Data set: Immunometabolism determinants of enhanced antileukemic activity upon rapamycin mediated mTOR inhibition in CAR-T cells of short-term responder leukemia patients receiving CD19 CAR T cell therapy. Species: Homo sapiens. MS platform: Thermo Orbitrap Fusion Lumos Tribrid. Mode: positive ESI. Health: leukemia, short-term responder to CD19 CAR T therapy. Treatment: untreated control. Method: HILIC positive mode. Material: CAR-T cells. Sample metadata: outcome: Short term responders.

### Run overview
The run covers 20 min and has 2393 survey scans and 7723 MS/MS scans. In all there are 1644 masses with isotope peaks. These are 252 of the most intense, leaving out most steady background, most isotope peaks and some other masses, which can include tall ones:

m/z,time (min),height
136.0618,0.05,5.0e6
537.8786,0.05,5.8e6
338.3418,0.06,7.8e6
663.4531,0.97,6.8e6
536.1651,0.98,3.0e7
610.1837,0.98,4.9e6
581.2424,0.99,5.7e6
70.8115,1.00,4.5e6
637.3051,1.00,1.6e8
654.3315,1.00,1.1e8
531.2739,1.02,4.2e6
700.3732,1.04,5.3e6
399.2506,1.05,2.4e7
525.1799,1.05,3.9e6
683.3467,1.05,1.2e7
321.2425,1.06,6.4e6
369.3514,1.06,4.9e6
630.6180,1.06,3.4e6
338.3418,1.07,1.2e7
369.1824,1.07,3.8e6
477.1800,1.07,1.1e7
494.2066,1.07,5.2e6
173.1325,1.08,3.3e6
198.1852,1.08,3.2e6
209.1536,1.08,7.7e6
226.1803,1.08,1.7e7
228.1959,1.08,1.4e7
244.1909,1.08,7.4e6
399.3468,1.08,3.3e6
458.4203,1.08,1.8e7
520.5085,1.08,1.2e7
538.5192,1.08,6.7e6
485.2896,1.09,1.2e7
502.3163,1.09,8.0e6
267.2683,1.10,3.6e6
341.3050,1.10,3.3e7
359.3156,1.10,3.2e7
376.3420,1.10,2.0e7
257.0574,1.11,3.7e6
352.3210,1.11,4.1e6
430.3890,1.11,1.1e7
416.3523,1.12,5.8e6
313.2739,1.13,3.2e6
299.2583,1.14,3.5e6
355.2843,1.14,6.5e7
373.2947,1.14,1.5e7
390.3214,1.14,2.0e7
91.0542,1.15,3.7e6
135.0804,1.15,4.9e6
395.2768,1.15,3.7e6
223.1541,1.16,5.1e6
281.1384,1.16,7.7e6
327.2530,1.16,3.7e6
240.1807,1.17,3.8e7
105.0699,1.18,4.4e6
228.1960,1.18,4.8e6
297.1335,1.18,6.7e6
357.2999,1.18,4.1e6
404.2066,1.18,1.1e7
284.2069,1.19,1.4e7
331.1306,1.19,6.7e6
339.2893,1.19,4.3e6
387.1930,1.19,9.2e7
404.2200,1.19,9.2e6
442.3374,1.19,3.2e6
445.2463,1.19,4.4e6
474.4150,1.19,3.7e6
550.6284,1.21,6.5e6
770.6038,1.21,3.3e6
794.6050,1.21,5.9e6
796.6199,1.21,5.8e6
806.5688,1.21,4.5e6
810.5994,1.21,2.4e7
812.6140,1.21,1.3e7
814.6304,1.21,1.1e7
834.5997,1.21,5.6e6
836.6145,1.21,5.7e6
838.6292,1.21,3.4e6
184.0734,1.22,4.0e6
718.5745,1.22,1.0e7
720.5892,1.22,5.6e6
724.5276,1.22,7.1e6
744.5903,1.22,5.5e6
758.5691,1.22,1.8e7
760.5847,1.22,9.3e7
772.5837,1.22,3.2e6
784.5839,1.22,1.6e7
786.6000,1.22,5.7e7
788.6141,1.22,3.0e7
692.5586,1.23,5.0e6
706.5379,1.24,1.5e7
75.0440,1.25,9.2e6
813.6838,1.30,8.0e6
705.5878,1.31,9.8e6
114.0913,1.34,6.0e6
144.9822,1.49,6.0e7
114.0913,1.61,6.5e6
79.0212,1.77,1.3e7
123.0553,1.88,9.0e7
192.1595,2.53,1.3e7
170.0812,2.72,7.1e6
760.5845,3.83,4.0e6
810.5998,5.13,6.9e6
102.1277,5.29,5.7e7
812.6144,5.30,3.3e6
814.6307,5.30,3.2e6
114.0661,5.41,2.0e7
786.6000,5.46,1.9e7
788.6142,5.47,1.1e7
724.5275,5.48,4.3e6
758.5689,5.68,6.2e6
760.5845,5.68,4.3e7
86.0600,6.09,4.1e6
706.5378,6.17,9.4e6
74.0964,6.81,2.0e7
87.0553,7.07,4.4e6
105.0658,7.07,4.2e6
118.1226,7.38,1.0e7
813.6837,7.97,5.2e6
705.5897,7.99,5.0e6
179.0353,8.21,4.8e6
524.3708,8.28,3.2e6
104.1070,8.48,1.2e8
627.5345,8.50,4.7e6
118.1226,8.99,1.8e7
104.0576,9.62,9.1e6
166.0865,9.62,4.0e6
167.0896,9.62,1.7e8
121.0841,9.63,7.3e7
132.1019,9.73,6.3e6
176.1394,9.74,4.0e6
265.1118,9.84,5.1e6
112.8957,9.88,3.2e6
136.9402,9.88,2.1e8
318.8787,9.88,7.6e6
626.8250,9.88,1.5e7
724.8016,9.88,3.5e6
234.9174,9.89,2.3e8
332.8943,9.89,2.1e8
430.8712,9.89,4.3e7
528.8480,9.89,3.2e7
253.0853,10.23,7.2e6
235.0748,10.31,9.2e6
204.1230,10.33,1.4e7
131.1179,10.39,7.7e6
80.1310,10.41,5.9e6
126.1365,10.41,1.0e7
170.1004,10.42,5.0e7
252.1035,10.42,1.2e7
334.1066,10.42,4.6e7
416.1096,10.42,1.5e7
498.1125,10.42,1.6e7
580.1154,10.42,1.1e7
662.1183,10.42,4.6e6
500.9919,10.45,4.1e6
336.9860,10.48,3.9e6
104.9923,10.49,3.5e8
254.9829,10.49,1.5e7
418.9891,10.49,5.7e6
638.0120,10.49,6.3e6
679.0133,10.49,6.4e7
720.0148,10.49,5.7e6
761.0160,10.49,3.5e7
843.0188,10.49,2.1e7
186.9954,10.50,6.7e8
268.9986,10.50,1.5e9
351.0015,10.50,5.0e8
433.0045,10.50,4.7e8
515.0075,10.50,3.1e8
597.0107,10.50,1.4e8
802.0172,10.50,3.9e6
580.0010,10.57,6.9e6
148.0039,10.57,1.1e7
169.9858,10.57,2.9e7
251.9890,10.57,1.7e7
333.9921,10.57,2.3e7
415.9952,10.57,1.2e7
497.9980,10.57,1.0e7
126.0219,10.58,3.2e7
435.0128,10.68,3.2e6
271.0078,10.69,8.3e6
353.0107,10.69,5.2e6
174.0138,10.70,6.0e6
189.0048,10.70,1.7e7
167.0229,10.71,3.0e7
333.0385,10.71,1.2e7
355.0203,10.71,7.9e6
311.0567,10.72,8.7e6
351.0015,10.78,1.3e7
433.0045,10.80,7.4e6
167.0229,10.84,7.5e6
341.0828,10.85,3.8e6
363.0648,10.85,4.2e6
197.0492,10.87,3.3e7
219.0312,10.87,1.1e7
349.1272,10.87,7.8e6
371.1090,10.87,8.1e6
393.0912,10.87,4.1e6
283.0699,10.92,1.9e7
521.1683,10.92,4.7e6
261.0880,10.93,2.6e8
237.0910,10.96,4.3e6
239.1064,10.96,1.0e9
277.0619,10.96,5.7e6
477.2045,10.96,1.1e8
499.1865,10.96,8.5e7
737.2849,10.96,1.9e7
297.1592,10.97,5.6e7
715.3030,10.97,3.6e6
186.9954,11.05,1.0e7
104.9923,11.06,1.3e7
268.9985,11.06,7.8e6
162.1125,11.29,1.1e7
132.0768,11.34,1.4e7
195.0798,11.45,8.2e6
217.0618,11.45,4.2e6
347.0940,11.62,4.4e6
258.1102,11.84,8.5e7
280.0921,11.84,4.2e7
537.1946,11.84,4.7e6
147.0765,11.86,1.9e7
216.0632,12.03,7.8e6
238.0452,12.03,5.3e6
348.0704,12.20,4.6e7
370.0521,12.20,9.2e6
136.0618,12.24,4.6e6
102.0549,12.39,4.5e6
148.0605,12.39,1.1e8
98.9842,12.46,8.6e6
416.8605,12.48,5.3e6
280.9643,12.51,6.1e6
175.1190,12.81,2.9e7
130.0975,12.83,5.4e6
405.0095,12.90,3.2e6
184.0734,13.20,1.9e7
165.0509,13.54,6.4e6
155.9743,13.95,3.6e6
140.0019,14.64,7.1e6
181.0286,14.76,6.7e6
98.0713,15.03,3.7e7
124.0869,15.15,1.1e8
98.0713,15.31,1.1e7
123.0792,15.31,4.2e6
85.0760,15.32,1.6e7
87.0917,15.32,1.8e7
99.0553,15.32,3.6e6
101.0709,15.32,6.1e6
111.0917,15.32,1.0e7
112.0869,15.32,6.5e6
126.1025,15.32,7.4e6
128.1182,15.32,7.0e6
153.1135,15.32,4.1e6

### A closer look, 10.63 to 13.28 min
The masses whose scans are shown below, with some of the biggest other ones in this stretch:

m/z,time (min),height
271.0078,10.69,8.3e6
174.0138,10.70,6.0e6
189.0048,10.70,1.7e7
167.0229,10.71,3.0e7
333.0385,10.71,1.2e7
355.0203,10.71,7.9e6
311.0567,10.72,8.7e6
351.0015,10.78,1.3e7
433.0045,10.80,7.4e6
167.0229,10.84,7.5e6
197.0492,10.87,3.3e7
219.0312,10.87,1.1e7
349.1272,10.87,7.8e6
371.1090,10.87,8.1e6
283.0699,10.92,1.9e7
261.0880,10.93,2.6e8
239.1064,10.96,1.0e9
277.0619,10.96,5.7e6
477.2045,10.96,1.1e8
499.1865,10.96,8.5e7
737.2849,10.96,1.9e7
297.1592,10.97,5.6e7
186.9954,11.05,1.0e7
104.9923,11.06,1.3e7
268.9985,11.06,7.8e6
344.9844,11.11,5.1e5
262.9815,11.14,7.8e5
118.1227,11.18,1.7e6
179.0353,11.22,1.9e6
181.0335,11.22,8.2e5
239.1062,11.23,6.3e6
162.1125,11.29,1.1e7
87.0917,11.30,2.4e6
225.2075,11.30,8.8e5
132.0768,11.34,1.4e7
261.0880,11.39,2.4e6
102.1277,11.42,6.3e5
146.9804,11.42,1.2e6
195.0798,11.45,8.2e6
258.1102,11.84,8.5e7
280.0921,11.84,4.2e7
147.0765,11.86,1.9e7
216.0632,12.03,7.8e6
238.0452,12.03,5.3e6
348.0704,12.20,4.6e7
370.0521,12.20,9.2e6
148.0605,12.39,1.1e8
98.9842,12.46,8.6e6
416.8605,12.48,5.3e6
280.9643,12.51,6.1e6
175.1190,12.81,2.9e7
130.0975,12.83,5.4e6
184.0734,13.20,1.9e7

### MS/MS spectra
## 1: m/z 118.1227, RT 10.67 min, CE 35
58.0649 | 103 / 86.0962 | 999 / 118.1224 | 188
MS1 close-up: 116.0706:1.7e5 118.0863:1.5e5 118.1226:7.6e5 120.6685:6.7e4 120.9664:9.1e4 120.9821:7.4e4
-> Ion formula C6H16NO+; adduct and structure open.
Peak formulas, by exact mass:
118.1224 C6H16NO+ precursor
86.0962 C5H12N+ (loss of CH4O)
58.0649 C3H8N+ (loss of C3H8O)

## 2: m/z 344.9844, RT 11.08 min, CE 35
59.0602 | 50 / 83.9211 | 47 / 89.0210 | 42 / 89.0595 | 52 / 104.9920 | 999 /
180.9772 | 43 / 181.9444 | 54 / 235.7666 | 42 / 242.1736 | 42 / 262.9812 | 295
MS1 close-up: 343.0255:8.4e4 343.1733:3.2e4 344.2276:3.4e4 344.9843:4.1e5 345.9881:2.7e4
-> By mass alone: 89.0595 C4H9O2+, 59.0602 C2H7N2+.

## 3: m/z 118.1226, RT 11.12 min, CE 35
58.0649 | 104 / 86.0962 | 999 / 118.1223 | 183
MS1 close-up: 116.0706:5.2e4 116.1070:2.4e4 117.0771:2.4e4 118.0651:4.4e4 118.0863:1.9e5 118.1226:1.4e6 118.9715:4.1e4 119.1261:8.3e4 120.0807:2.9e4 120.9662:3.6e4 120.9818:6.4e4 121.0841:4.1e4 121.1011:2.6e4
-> Ion formula C6H16NO+; adduct and structure open.
Peak formulas, by exact mass:
118.1223 C6H16NO+ precursor
86.0962 C5H12N+ (loss of CH4O)
58.0649 C3H8N+ (loss of C3H8O)

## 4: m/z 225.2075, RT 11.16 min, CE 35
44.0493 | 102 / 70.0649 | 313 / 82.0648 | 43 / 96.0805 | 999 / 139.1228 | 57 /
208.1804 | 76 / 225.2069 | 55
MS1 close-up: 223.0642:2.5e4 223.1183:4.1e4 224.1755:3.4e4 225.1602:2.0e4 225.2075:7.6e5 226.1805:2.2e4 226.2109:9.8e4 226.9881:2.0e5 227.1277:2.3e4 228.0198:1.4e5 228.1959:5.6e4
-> Likely formula C12H24N4 ([M+H]+, ion C12H25N4+).
Chance of each structure for C12H24N4 [M+H]+:
CC1CC2NC(C)NC3NC(C)CC(N1)C23 19%
5,12-dimethyl-1,4,8,11-tetrazacyclotetradeca-4,11-diene, CC1=NCCNCCC(C)=NCCNCC1 8%
CC1CC2NC(C)CC3NC(C)CC(N1)N32 7%
none of these 66%
Peak formulas, by exact mass:
225.2069 C12H25N4+ precursor
208.1804 C12H22N3+ (loss of NH3)
139.1228 C8H15N2+ (loss of C4H10N2)
96.0805 C6H10N+ (loss of C6H15N3)
82.0648 C5H8N+ (loss of C7H17N3)
70.0649 C4H8N+ (loss of C8H17N3)
44.0493 C2H6N+ (loss of C10H19N3)

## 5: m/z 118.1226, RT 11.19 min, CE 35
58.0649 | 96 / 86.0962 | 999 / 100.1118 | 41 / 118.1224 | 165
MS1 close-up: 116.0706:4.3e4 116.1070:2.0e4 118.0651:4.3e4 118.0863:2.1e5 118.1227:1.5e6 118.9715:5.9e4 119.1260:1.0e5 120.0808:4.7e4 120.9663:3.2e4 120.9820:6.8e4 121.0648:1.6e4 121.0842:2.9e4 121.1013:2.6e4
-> Ion formula C6H16NO+; adduct and structure open.
Peak formulas, by exact mass:
118.1224 C6H16NO+ precursor
100.1118 C6H14N+ (loss of H2O)
86.0962 C5H12N+ (loss of CH4O)
58.0649 C3H8N+ (loss of C3H8O)

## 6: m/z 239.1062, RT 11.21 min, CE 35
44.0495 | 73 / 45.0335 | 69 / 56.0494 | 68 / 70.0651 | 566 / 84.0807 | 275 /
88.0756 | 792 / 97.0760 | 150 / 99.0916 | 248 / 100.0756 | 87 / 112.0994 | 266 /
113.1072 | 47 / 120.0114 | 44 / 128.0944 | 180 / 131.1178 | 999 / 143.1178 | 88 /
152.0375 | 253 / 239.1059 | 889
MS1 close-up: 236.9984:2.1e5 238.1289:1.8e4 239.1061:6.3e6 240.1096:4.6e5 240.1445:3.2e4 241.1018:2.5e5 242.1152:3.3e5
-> [M+H]+ of 4-(2-Hydroxyethyl)-1-piperazineethanesulfonic acid (C8H18N2O4S); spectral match. O=S(=O)([O-])CCN1CC[NH+](CCO)CC1.
Peak formulas, by exact mass:
239.1059 C8H19N2O4S+ precursor
152.0375 C4H10NO3S+ (loss of C4H9NO)
143.1178 C7H15N2O+ (loss of CH4O3S)
131.1178 C6H15N2O+ (loss of C2H4O3S)
100.0756 C5H10NO+ (loss of C3H9NO3S)
99.0916 C5H11N2+ (loss of C3H8O4S)
97.0760 C5H9N2+
88.0756 C4H10NO+ (loss of C4H9NO3S)
84.0807 C5H10N+ (loss of C3H9NO4S)
70.0651 C4H8N+ (loss of C4H11NO4S)
45.0335 C2H5O+ (loss of C6H14N2O3S)
44.0495 C2H6N+ (loss of C6H13NO4S)

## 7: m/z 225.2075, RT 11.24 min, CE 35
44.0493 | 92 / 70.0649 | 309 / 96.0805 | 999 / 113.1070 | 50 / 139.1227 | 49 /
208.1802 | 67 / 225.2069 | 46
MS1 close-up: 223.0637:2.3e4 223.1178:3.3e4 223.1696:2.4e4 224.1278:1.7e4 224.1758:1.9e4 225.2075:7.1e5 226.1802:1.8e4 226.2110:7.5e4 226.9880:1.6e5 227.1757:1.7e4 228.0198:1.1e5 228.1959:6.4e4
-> Likely formula C12H24N4 ([M+H]+, ion C12H25N4+).
Chance of each structure for C12H24N4 [M+H]+:
CC1CC2NC(C)NC3NC(C)CC(N1)C23 19%
5,12-dimethyl-1,4,8,11-tetrazacyclotetradeca-4,11-diene, CC1=NCCNCCC(C)=NCCNCC1 8%
CC1CC2NC(C)CC3NC(C)CC(N1)N32 7%
none of these 66%
Peak formulas, by exact mass:
225.2069 C12H25N4+ precursor
208.1802 C12H22N3+ (loss of NH3)
139.1227 C8H15N2+ (loss of C4H10N2)
113.1070 C6H13N2+ (loss of C6H12N2)
96.0805 C6H10N+ (loss of C6H15N3)
70.0649 C4H8N+ (loss of C8H17N3)
44.0493 C2H6N+ (loss of C10H19N3)

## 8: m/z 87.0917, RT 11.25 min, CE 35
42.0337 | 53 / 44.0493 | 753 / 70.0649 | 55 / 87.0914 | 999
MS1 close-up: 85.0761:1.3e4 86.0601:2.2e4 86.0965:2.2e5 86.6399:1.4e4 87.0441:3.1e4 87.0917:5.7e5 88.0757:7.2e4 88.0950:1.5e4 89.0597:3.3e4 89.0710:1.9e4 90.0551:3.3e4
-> Ion formula C4H11N2+; adduct and structure open.
Peak formulas, by exact mass:
87.0914 C4H11N2+ precursor
70.0649 C4H8N+ (loss of NH3)
44.0493 C2H6N+ (loss of C2H5N)
42.0337 C2H4N+ (loss of C2H7N)

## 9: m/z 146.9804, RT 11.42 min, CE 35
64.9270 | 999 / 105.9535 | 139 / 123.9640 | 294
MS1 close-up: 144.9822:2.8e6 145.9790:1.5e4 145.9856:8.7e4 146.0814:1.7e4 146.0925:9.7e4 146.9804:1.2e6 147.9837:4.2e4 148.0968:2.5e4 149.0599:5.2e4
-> Likely inorganic or metal-containing ion.

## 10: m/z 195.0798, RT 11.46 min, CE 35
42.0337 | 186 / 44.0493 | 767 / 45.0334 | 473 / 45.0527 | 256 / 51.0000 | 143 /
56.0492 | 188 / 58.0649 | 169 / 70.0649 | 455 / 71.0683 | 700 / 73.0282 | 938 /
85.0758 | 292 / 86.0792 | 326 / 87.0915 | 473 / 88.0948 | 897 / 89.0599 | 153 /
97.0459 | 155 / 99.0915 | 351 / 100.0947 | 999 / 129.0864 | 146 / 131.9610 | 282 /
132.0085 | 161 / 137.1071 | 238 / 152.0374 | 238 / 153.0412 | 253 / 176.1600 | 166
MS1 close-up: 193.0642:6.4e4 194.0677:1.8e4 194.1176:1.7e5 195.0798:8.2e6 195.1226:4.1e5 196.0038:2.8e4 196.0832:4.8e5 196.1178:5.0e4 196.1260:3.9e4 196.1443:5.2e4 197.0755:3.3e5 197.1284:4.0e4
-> Ion formula C6H15N2O3S+; adduct and structure open. A better scan would help confirm this. Some main peaks are unassigned, so the spectrum may be mixed.

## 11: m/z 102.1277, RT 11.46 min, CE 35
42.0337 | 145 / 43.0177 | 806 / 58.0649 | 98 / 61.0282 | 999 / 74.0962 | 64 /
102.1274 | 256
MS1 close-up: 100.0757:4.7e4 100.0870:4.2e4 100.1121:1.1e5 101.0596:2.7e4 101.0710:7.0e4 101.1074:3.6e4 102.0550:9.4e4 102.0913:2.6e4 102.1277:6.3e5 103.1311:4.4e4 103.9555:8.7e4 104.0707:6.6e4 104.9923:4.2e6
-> Ion formula C6H16N+; adduct and structure open. Some main peaks are unassigned, so the spectrum may be mixed.

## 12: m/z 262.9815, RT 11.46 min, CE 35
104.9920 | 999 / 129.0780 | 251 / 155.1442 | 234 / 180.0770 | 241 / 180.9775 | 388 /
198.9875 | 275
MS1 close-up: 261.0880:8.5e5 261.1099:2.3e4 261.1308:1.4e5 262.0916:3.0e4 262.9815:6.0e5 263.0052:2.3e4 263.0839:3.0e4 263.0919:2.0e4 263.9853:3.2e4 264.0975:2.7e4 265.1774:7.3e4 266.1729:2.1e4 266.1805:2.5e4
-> Likely inorganic or metal-containing ion. A better scan would help confirm this.

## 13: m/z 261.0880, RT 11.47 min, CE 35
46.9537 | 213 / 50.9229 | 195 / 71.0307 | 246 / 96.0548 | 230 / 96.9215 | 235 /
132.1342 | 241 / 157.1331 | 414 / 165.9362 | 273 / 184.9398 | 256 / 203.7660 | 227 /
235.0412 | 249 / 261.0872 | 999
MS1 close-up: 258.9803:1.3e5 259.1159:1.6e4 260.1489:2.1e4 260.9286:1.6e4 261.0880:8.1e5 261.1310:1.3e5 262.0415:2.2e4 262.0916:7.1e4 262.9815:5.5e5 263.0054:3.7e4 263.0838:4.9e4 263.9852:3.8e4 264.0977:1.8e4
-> Ion formula probably C8H18N2NaO4S+. A better scan would help confirm this.

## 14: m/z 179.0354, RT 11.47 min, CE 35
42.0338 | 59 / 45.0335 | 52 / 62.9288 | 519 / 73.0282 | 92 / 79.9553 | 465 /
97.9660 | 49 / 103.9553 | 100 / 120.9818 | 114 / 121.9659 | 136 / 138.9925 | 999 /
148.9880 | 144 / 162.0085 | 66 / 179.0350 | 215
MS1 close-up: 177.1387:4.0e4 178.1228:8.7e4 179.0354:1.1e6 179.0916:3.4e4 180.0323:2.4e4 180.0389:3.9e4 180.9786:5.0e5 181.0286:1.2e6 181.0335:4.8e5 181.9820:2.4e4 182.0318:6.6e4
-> By mass alone: 73.0282 C3H5O2+, 45.0335 C2H5O+.

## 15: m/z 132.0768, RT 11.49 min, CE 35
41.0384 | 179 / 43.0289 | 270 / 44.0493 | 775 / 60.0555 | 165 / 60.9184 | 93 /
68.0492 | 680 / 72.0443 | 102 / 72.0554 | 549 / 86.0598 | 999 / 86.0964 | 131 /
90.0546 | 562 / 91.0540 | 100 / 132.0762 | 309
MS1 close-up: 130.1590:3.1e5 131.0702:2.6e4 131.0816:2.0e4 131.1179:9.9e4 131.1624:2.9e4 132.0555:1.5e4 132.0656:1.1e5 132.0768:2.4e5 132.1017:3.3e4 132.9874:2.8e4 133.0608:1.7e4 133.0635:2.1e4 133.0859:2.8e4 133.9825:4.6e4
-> Likely Creatine, CN(CC(=O)O)C(=N)N (C4H9N3O2, [M+H]+). Likely class: Carboxylic acids and derivatives.
Chance of each structure for C4H9N3O2 [M+H]+:
Creatine, CN(CC(=O)O)C(=N)N 88%
none of these 12%
Peak formulas, by exact mass:
132.0762 C4H10N3O2+ precursor
90.0546 C3H8NO2+ (loss of CH2N2)
72.0443 C3H6NO+ (loss of CH4N2O)
44.0493 C2H6N+ (loss of C2H4N2O2)
41.0384 C3H5+ (loss of CH5N3O2)

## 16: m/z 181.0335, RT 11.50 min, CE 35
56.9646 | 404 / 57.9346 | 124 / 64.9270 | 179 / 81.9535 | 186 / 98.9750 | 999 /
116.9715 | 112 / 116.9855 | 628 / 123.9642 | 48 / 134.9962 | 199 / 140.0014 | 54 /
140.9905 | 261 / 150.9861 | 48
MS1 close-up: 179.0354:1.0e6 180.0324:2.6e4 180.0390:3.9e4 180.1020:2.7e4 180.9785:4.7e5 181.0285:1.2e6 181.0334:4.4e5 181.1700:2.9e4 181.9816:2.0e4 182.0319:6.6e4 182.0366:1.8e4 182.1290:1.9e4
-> Likely inorganic or metal-containing ion. The spectrum may be mixed.

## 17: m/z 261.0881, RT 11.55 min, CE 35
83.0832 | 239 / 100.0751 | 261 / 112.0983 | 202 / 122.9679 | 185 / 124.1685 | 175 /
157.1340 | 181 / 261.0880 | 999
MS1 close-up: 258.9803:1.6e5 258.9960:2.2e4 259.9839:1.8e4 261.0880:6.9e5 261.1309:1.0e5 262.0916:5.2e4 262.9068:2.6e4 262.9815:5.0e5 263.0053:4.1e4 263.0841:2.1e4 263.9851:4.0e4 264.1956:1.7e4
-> 4-(2-Hydroxyethyl)-1-piperazineethanesulfonic acid, O=S(=O)(O)CCN1CCN(CCO)CC1; C8H18N2O4S, [M+Na]+. No standard was run. Another ion of the same compound would help confirm this.
Peak formulas, by exact mass:
261.0880 C8H18N2NaO4S+ precursor
157.1340 C8H17N2O+ (loss of HNaO3S)
100.0751 C5H10NO+ (loss of C3H8NNaO3S)

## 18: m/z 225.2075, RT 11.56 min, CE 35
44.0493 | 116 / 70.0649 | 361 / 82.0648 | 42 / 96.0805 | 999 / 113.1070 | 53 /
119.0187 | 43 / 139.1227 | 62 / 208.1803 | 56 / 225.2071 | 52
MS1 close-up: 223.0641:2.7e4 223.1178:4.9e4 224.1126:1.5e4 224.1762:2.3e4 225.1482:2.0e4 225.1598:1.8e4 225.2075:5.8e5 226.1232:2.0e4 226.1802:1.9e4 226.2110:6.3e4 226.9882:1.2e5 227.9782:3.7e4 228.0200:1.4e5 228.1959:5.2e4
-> Likely formula C12H24N4 ([M+H]+, ion C12H25N4+).
Chance of each structure for C12H24N4 [M+H]+:
CC1CC2NC(C)NC3NC(C)CC(N1)C23 19%
5,12-dimethyl-1,4,8,11-tetrazacyclotetradeca-4,11-diene, CC1=NCCNCCC(C)=NCCNCC1 8%
CC1CC2NC(C)CC3NC(C)CC(N1)N32 7%
none of these 66%
Peak formulas, by exact mass:
225.2071 C12H25N4+ precursor
208.1803 C12H22N3+ (loss of NH3)
139.1227 C8H15N2+ (loss of C4H10N2)
113.1070 C6H13N2+ (loss of C6H12N2)
96.0805 C6H10N+ (loss of C6H15N3)
82.0648 C5H8N+ (loss of C7H17N3)
70.0649 C4H8N+ (loss of C8H17N3)
44.0493 C2H6N+ (loss of C10H19N3)

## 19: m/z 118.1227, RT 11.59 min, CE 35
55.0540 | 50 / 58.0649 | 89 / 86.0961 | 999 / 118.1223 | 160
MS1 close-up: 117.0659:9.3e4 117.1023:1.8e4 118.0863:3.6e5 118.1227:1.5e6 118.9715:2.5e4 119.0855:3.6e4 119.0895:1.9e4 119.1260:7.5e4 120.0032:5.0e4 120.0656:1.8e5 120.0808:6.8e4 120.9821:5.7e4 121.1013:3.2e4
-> Ion formula C6H16NO+; adduct and structure open.
Peak formulas, by exact mass:
118.1223 C6H16NO+ precursor
86.0961 C5H12N+ (loss of CH4O)
58.0649 C3H8N+ (loss of C3H8O)
55.0540 C4H7+

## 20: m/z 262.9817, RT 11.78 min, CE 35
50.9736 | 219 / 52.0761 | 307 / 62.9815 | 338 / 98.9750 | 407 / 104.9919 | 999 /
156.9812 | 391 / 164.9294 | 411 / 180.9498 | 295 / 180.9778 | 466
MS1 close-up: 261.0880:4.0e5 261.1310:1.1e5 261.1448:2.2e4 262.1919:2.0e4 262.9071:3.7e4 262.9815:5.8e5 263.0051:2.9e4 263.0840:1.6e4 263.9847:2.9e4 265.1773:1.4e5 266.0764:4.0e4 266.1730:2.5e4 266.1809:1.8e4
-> Likely inorganic or metal-containing ion.

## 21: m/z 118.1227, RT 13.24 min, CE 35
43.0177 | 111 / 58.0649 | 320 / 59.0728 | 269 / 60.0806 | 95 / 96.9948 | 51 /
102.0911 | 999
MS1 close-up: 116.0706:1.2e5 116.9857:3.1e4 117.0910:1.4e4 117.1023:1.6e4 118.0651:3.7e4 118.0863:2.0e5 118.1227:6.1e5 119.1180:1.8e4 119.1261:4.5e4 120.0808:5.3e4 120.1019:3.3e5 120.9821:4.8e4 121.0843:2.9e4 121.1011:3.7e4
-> Ion formula C6H16NO+; adduct and structure open. Likely class: Organonitrogen compounds.
Peak formulas, by exact mass:
102.0911 C5H12NO+ (loss of CH4)
60.0806 C3H10N+ (loss of C3H6O)
58.0649 C3H8N+ (loss of C3H8O)
43.0177 C2H3O+

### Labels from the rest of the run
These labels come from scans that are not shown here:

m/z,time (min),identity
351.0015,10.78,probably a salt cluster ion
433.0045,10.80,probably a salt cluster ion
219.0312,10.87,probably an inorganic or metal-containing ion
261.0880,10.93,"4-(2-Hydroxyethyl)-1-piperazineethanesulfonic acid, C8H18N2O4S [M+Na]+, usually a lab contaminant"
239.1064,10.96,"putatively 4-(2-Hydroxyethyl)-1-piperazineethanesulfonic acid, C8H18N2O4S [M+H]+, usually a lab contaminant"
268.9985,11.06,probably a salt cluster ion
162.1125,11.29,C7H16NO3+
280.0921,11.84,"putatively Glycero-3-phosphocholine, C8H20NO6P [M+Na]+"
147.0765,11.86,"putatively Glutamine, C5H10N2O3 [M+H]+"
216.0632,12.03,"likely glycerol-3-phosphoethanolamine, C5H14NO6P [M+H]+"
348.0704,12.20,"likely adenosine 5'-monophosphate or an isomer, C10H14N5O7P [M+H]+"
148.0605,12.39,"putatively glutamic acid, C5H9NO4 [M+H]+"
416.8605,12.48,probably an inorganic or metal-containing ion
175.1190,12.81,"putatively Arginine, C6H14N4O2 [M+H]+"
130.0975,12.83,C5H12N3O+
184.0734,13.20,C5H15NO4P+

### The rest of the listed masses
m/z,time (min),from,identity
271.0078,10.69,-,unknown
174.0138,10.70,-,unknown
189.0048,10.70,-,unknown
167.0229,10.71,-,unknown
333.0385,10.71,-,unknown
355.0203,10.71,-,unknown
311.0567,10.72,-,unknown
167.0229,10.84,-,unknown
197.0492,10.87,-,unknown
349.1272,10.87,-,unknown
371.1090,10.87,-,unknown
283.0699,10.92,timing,"probably [M+2Na-H]+ of the molecule that gives 261.0880 (C8H18N2O4S), usually a lab contaminant"
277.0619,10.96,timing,"probably [M+K]+ of the molecule that gives 239.1064 (C8H18N2O4S), usually a lab contaminant"
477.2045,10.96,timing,"probably [2M+H]+ of the molecule that gives 239.1064 (C8H18N2O4S), usually a lab contaminant"
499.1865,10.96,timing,"probably [2M+Na]+ of the molecule that gives 239.1064 (C8H18N2O4S), usually a lab contaminant"
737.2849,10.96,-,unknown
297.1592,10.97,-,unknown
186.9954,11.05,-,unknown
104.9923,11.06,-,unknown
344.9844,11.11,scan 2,unknown
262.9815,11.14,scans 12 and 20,probably an inorganic or metal-containing ion
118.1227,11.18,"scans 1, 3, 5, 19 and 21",C6H16NO+
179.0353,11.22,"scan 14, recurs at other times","unknown (perhaps background, or a peak's tail)"
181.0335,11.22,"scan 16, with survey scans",probably an isotope peak of 179.0353
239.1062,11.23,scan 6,"putatively 4-(2-Hydroxyethyl)-1-piperazineethanesulfonic acid, C8H18N2O4S [M+H]+, usually a lab contaminant"
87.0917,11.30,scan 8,C4H11N2+
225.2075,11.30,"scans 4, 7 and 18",probably C12H24N4 [M+H]+
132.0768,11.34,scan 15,"likely Creatine, C4H9N3O2 [M+H]+"
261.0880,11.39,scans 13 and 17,"likely 4-(2-Hydroxyethyl)-1-piperazineethanesulfonic acid, C8H18N2O4S [M+Na]+, usually a lab contaminant"
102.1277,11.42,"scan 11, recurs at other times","probably C6H16N+ (the spectrum may be mixed) (perhaps background, or a peak's tail)"
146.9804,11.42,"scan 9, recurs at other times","probably an inorganic or metal-containing ion (perhaps background, or a peak's tail)"
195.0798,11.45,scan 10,probably C6H15N2O3S+ (the spectrum may be mixed)
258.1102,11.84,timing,probably [M+H]+ of the molecule that gives 280.0921 (putatively Glycero-3-phosphocholine)
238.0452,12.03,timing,probably [M+Na]+ of the molecule that gives 216.0632 (likely glycerol-3-phosphoethanolamine)
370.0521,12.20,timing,probably [M+Na]+ of the molecule that gives 348.0704 (likely adenosine 5'-monophosphate or an isomer)
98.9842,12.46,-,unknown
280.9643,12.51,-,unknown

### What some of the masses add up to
- At 10.93 min, 2 masses probably come from one molecule, 4-(2-Hydroxyethyl)-1-piperazineethanesulfonic acid (C8H18N2O4S), usually a lab contaminant: 261.0880 [M+Na]+ and 283.0699 [M+2Na-H]+.
- At 10.96 min, 4 masses probably come from one molecule, putatively 4-(2-Hydroxyethyl)-1-piperazineethanesulfonic acid (C8H18N2O4S), usually a lab contaminant: 239.1064 [M+H]+, 277.0619 [M+K]+, 477.2045 [2M+H]+ and 499.1865 [2M+Na]+.
- At 11.84 min, 2 masses probably come from one molecule, putatively Glycero-3-phosphocholine (C8H20NO6P): 280.0921 [M+Na]+ and 258.1102 [M+H]+.
- At 12.03 min, 2 masses probably come from one molecule, likely glycerol-3-phosphoethanolamine (C5H14NO6P): 216.0632 [M+H]+ and 238.0452 [M+Na]+.
- At 12.20 min, 2 masses probably come from one molecule, likely adenosine 5'-monophosphate or an isomer (C10H14N5O7P): 348.0704 [M+H]+ and 370.0521 [M+Na]+.